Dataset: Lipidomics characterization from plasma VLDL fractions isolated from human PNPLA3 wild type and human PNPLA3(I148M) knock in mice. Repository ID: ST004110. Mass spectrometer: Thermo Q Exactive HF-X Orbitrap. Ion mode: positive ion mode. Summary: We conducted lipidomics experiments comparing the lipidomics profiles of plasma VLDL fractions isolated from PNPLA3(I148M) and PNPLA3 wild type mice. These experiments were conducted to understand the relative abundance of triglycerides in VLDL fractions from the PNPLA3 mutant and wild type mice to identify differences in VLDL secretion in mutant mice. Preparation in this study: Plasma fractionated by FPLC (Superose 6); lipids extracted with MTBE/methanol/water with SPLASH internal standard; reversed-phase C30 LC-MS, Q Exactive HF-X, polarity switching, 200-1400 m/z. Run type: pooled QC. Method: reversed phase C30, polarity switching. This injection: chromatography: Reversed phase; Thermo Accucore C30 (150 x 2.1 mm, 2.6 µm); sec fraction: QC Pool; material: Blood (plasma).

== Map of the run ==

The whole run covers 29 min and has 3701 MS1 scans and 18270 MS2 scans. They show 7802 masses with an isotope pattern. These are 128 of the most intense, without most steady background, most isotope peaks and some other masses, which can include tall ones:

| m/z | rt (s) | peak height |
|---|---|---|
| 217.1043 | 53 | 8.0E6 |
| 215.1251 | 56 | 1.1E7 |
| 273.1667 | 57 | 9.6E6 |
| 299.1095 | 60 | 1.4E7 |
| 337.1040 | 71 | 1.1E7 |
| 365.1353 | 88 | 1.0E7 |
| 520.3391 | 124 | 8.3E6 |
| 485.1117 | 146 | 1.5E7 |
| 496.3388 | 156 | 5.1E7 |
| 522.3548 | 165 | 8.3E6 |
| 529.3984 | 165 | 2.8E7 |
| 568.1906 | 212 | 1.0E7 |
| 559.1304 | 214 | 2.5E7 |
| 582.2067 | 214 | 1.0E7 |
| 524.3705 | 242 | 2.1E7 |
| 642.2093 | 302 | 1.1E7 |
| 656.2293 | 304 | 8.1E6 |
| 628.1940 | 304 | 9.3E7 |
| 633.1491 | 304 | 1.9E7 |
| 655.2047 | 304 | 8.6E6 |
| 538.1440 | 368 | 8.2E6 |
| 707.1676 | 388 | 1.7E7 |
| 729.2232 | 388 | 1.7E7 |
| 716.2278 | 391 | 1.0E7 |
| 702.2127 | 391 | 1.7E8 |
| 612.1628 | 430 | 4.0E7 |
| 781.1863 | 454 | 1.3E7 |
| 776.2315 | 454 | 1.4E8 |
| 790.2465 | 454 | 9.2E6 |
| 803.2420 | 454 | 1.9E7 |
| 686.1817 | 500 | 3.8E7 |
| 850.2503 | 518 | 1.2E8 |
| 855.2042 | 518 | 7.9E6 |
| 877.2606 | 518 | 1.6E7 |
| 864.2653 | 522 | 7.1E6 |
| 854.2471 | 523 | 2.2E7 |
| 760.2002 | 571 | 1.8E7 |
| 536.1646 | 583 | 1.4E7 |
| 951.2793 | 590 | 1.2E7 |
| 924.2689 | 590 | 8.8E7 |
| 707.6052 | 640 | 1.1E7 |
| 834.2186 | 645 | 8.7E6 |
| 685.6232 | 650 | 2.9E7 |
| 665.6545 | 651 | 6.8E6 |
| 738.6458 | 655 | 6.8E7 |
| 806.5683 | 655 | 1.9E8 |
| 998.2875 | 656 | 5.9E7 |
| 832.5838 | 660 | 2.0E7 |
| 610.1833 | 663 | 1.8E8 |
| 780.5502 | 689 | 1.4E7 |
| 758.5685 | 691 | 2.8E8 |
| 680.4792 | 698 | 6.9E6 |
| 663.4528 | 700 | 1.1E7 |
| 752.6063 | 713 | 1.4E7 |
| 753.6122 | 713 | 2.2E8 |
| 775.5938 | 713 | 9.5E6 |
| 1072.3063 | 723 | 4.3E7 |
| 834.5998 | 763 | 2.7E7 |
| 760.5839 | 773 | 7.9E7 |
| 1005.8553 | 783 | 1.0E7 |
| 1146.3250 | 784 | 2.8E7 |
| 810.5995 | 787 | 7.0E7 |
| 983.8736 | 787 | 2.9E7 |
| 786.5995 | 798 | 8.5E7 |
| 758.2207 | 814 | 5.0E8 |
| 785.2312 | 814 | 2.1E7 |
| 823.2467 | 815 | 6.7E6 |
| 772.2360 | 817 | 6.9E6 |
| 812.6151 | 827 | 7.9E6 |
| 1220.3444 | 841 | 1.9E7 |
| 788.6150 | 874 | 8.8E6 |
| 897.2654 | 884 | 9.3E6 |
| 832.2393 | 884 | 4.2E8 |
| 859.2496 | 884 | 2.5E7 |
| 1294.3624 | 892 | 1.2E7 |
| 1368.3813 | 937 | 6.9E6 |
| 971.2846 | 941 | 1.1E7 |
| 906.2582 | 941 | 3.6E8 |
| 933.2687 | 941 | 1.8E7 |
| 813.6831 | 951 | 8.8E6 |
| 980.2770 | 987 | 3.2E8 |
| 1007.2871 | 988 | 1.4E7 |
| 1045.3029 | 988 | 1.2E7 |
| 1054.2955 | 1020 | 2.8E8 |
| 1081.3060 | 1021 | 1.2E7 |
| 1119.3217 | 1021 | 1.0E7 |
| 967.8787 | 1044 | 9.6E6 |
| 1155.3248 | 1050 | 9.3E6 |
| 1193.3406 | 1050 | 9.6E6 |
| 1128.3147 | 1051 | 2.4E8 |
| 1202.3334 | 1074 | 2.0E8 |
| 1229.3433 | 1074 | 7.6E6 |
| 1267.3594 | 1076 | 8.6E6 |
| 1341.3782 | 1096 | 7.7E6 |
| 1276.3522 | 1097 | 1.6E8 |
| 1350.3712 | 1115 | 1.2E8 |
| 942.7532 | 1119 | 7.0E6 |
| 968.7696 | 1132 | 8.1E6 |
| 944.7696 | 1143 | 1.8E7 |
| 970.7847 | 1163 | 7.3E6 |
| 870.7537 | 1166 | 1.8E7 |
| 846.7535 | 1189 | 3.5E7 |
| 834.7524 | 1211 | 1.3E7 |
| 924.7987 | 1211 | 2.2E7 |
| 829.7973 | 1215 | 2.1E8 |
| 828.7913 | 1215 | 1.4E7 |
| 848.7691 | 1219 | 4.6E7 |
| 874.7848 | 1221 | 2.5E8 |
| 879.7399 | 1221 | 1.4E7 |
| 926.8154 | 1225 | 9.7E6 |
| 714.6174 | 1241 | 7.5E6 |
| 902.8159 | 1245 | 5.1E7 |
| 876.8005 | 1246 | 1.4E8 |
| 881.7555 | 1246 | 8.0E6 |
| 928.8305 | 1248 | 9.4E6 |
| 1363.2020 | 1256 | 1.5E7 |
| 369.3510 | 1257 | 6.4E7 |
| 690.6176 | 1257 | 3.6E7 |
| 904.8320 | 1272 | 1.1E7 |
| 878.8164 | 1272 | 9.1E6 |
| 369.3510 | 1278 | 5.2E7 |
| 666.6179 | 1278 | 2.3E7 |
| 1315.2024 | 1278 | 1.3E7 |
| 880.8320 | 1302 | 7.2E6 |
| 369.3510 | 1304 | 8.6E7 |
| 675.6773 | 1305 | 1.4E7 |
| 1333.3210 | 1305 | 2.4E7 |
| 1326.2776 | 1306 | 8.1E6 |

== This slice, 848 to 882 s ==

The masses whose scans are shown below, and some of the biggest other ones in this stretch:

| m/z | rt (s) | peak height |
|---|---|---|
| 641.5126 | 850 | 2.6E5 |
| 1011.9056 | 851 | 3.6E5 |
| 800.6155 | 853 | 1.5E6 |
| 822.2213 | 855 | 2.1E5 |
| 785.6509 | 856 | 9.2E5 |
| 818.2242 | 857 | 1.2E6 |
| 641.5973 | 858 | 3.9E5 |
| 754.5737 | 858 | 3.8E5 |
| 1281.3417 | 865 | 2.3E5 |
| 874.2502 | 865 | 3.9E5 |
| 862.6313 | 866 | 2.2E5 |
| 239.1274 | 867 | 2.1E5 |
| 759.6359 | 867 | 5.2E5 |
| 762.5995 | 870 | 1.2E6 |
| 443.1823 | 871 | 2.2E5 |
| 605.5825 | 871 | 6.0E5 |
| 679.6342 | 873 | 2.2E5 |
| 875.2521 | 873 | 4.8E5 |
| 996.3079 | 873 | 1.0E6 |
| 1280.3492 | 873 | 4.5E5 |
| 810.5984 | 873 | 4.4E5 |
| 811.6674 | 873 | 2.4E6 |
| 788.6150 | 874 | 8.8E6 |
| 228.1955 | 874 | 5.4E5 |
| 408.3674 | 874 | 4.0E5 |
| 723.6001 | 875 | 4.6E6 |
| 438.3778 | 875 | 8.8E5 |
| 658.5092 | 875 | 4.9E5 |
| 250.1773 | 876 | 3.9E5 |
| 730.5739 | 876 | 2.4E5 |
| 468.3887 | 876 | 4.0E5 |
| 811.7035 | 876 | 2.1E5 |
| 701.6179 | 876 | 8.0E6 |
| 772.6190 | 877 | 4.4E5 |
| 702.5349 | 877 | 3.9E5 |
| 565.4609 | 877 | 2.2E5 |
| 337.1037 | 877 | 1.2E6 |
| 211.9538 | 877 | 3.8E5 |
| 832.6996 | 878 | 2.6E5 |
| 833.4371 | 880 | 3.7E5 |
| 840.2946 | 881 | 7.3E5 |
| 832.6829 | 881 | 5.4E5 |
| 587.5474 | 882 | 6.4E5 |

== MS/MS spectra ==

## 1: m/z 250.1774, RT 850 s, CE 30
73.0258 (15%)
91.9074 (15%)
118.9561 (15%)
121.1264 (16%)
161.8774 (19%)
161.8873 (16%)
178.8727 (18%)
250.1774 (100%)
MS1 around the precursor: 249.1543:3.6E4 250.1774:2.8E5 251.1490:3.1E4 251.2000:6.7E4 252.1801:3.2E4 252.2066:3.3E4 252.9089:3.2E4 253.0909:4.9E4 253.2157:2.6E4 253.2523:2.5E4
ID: The ion is C13H25NNaO2+. Another ion of the same compound would help confirm this.

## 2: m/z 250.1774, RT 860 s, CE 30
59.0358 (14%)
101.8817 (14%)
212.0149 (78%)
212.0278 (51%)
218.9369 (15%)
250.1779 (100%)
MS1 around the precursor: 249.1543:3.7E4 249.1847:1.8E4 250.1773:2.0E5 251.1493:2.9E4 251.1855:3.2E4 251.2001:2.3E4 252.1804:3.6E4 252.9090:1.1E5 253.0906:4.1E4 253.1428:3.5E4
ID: The ion is C13H25NNaO2+. Another ion of the same compound would help confirm this. Much of the strong signal is not assigned to this ion.

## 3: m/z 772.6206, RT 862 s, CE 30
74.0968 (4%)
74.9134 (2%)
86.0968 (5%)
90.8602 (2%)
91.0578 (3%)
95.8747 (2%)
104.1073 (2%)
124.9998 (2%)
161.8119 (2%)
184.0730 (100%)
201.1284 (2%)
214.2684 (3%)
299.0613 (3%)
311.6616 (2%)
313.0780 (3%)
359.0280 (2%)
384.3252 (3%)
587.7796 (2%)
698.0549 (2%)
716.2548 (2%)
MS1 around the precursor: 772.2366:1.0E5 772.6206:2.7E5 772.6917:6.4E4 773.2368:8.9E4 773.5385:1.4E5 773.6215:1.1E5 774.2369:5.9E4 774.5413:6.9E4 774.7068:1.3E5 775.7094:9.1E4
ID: Lipid: PC O-36:2 (C44H86NO7P, [M+H]+).
Peaks:
  184.0730 C5H15NO4P+
  86.0968 C5H12N+

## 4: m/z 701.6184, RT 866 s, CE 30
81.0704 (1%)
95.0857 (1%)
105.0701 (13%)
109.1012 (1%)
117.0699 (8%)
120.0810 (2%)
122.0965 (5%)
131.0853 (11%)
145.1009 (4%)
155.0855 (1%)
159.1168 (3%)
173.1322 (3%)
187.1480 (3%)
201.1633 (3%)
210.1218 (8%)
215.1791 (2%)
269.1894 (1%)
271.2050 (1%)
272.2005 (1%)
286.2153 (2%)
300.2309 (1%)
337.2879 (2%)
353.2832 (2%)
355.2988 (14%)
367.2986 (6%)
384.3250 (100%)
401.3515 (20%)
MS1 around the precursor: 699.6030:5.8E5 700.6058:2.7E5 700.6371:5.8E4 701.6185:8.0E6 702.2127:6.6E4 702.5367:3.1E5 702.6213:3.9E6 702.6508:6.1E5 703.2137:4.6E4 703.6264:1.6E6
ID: Ion formula probably C44H81N2O4+.
Peaks:
  355.2988 C25H39O+
  131.0853 C10H11+
  122.0965 C8H12N+
  117.0699 C9H9+
  105.0701 C8H9+
Structure candidates for C44H80N2O4 [M+H]+, most likely first:
  CCCCCCC(O)CCCCCCCCCCC(=O)NCc1cccc(CNC(=O)CCCCCCCCCCC(O)CCCCCC)c1, p=51%
  not listed, p=49%

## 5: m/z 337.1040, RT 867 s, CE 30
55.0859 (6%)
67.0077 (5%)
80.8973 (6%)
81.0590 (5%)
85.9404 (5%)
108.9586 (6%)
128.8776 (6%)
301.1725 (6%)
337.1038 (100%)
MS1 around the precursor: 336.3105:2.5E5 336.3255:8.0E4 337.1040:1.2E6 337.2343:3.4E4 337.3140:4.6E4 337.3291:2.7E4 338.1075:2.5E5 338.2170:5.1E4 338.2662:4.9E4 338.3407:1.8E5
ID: The ion is C18H18NaO5+. Another ion of the same compound would help confirm this.

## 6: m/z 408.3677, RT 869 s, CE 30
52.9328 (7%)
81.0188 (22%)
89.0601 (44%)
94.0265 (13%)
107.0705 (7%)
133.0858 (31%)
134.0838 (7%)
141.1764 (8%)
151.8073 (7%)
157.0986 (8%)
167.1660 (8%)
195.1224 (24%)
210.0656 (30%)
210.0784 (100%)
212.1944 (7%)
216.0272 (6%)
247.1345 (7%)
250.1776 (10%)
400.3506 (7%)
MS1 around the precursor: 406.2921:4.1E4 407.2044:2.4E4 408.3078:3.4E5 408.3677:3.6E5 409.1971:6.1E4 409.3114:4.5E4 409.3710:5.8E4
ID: Likely formula C22H46O5 ([M+NH4]+, ion C22H50NO5+). Likely class: Organooxygen compounds. This scan alone may not settle the call.
Peaks:
  195.1224 C8H19O5+
  107.0705 C4H11O3+
Structure candidates for C22H46O5 [M+NH4]+, most likely first:
  2-[2-[2-(2-tetradecoxyethoxy)ethoxy]ethoxy]ethanol, CCCCCCCCCCCCCCOCCOCCOCCOCCO, p=24%
  not listed, p=76%

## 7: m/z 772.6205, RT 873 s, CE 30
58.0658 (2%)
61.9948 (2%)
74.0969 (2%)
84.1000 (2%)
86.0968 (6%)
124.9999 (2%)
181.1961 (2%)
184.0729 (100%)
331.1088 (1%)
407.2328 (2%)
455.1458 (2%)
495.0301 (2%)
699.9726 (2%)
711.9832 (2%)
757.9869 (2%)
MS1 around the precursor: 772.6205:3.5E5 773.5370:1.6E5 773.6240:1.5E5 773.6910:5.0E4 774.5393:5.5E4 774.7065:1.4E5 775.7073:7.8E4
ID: ether phosphatidylcholine; PC O-36:2; C44H86NO7P; [M+H]+.
Peaks:
  184.0729 C5H15NO4P+
  86.0968 C5H12N+

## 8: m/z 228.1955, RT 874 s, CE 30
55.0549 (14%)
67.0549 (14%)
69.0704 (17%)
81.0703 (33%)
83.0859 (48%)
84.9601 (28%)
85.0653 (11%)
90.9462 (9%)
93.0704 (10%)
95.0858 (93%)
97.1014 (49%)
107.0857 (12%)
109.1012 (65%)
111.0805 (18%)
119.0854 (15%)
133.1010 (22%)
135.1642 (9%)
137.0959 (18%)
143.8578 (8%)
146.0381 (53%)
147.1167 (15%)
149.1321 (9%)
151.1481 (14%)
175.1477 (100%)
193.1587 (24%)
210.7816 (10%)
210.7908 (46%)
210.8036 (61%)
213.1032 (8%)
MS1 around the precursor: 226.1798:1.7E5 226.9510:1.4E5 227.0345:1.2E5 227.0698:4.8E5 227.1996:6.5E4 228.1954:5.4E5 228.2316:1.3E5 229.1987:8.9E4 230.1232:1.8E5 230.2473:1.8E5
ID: The ion is C13H26NO2+.
Peaks:
  193.1587 C13H21O+ loss of H2O + NH3
  175.1477 C13H19+ loss of 2 H2O + NH3
  151.1481 C11H19+ loss of C2H7NO2
  149.1321 C11H17+
  147.1167 C11H15+
  133.1010 C10H13+
  119.0854 C9H11+
  111.0805 C7H11O+
  109.1012 C8H13+
  107.0857 C8H11+
  97.1014 C7H13+
  95.0858 C7H11+
  93.0704 C7H9+
  85.0653 C5H9O+
  83.0859 C6H11+
  81.0703 C6H9+
  69.0704 C5H9+
  67.0549 C5H7+
  55.0549 C4H7+

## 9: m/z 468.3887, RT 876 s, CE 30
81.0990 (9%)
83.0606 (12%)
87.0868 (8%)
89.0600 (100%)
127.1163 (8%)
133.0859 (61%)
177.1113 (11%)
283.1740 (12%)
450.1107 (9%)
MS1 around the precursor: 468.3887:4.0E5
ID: Ion formula probably C24H54NO7+. This spectrum alone may not be enough to confirm it.
Structure candidates for C24H50O7 [M+NH4]+, most likely first:
  CCCCCCCCCCOCC(C)OCC(C)OCCOCCOCCOCCO (in silico), p=11%
  not listed, p=89%

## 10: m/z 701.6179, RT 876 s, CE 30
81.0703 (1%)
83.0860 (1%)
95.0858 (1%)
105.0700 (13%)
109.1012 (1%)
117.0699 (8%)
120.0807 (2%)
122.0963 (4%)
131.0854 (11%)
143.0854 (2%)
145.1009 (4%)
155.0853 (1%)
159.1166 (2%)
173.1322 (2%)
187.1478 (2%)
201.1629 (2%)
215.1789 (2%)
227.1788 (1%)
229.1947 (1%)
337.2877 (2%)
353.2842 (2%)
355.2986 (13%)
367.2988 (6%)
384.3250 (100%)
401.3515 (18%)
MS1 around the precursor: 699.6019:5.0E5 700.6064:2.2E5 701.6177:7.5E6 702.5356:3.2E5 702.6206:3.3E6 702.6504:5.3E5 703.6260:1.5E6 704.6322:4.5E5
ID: Ion formula probably C44H81N2O4+.
Peaks:
  367.2988 C26H39O+
  145.1009 C11H13+
  131.0854 C10H11+
  117.0699 C9H9+
  105.0700 C8H9+
Structure candidates for C44H80N2O4 [M+H]+, most likely first:
  CCCCCCC(O)CCCCCCCCCCC(=O)NCc1cccc(CNC(=O)CCCCCCCCCCC(O)CCCCCC)c1, p=51%
  not listed, p=49%

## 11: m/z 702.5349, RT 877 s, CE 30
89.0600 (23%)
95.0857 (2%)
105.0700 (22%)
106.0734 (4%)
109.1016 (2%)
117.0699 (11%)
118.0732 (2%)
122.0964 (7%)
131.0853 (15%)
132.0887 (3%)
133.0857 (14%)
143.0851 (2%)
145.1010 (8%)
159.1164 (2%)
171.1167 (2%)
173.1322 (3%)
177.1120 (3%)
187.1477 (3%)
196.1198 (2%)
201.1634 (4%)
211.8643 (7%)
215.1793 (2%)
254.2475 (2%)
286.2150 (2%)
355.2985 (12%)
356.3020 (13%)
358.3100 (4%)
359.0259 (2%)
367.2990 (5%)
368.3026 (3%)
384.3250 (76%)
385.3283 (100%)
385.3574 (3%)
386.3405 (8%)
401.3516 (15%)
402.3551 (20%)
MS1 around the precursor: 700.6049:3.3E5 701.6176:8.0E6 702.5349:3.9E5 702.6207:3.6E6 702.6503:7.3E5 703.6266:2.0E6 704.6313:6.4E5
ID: Ion formula probably C35H76NO12+. This spectrum alone may not be enough to confirm it. The spectrum may be mixed.

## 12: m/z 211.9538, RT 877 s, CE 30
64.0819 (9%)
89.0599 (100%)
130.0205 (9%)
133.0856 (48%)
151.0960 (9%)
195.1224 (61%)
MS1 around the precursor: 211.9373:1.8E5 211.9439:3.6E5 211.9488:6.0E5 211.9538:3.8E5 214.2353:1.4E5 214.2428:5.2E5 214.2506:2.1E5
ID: Not annotated. The spectrum may be mixed.

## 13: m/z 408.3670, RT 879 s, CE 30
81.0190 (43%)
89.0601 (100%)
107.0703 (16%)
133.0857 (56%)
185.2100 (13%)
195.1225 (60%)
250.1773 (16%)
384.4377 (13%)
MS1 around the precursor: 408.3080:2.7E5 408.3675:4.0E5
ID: Likely formula C22H46O5 ([M+NH4]+, ion C22H50NO5+).
Peaks:
  195.1225 C8H19O5+
  107.0703 C4H11O3+
Structure candidates for C22H46O5 [M+NH4]+, most likely first:
  2-[2-[2-(2-tetradecoxyethoxy)ethoxy]ethoxy]ethanol, CCCCCCCCCCCCCCOCCOCCOCCOCCO, p=15%
  CCCCCCCCCCCCC(C)OCCOCCOCCOCCO (in silico), p=3%
  not listed, p=82%

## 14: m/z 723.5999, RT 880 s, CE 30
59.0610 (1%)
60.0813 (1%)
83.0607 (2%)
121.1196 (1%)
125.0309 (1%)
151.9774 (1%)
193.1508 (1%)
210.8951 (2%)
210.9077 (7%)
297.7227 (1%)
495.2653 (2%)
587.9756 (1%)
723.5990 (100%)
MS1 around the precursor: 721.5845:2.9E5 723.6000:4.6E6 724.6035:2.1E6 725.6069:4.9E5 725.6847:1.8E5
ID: Low-mass fragments fit 83.0607 C4H7N2+, 60.0813 C3H10N+.

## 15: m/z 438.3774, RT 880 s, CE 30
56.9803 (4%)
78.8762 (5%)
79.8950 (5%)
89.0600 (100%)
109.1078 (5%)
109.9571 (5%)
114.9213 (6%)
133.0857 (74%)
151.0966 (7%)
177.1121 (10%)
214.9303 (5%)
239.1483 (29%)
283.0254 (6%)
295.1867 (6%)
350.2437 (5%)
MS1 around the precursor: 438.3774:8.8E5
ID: Likely formula C23H48O6 ([M+NH4]+, ion C23H52NO6+). Likely class: Organooxygen compounds.
Peaks:
  239.1483 C10H23O6+
  151.0966 C6H15O4+
Structure candidates for C23H48O6 [M+NH4]+, most likely first:
  2-[2-[2-[2-(2-tridecoxyethoxy)ethoxy]ethoxy]ethoxy]ethanol, CCCCCCCCCCCCCOCCOCCOCCOCCOCCO, p=13%
  CCCCCCCCCCCC(C)OCCOCCOCCOCCOCCO (in silico), p=8%
  CCCCCCCC(CCCCC)OCCOCCOCCOCCOCCO, p=3%
  not listed, p=76%

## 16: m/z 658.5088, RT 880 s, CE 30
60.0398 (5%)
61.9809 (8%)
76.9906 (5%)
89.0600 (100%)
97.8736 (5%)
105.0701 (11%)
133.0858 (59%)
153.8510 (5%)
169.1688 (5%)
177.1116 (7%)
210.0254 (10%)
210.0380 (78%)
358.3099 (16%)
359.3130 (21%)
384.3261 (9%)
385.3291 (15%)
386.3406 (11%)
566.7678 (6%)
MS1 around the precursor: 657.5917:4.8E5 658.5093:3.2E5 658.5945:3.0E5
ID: Likely formula C33H68O11 ([M+NH4]+, ion C33H72NO11+).
Peaks:
  358.3099 C24H40NO+
  210.0254 C5H8NO8+
  177.1116 C8H17O4+
  133.0858 C6H13O3+
  105.0701 C8H9+
  89.0600 C4H9O2+
Structure candidates for C33H68O11 [M+NH4]+, most likely first:
  C13-Alcohol-10-ethoxylate, CCCCCCCCCCCCCOCCOCCOCCOCCOCCOCCOCCOCCOCCOCCO, p=38%
  not listed, p=62%

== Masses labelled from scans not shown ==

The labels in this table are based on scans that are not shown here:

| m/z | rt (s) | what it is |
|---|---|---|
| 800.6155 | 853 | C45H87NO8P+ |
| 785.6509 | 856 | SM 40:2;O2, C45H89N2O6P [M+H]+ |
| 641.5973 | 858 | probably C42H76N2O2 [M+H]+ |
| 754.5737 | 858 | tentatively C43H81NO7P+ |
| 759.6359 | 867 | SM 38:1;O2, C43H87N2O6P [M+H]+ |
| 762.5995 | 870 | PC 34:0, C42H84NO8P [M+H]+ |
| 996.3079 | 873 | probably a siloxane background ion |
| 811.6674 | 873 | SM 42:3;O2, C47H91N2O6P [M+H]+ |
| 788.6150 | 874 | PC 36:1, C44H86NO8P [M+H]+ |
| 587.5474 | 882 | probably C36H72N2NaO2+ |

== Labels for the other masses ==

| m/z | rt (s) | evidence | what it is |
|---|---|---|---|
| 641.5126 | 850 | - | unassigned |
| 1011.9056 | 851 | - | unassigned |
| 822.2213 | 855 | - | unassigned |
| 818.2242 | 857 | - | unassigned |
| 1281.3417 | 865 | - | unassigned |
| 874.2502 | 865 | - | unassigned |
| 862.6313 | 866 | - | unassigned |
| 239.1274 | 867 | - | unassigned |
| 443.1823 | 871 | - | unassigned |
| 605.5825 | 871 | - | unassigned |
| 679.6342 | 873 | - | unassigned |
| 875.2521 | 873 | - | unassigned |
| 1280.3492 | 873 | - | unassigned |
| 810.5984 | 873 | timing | probably [M+Na]+ of the molecule that gives 788.6150 (PC 36:1) |
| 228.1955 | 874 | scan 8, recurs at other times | C13H26NO2+ (perhaps background, or a peak's tail) |
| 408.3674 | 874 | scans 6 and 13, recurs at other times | probably C22H46O5 [M+NH4]+ (perhaps background, or a peak's tail) |
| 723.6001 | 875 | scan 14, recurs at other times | unassigned (perhaps background, or a peak's tail) |
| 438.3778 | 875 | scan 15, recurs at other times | probably C23H48O6 [M+NH4]+ (perhaps background, or a peak's tail) |
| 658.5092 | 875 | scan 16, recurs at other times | probably C33H68O11 [M+NH4]+ (perhaps background, or a peak's tail) |
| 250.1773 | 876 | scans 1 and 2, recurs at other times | probably C13H25NNaO2+ (perhaps background, or a peak's tail) |
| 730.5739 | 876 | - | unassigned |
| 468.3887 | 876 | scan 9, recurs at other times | tentatively C24H54NO7+ (perhaps background, or a peak's tail) |
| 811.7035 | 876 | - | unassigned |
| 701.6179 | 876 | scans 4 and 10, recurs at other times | tentatively C44H81N2O4+ (perhaps background, or a peak's tail) |
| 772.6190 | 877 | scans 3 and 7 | PC O-36:2, C44H86NO7P [M+H]+ |
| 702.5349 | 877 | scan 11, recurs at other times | tentatively C35H76NO12+ (the spectrum may be mixed) (perhaps background, or a peak's tail) |
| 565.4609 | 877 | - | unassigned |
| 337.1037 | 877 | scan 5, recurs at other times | probably C18H18NaO5+ (perhaps background, or a peak's tail) |
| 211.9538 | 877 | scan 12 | unassigned |
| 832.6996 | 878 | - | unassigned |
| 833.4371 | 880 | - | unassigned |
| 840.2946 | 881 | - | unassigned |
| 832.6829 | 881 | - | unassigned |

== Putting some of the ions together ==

- At 874 s, 2 masses probably come from one molecule, PC 36:1 (C44H86NO8P): 788.6150 [M+H]+ and 810.5984 [M+Na]+.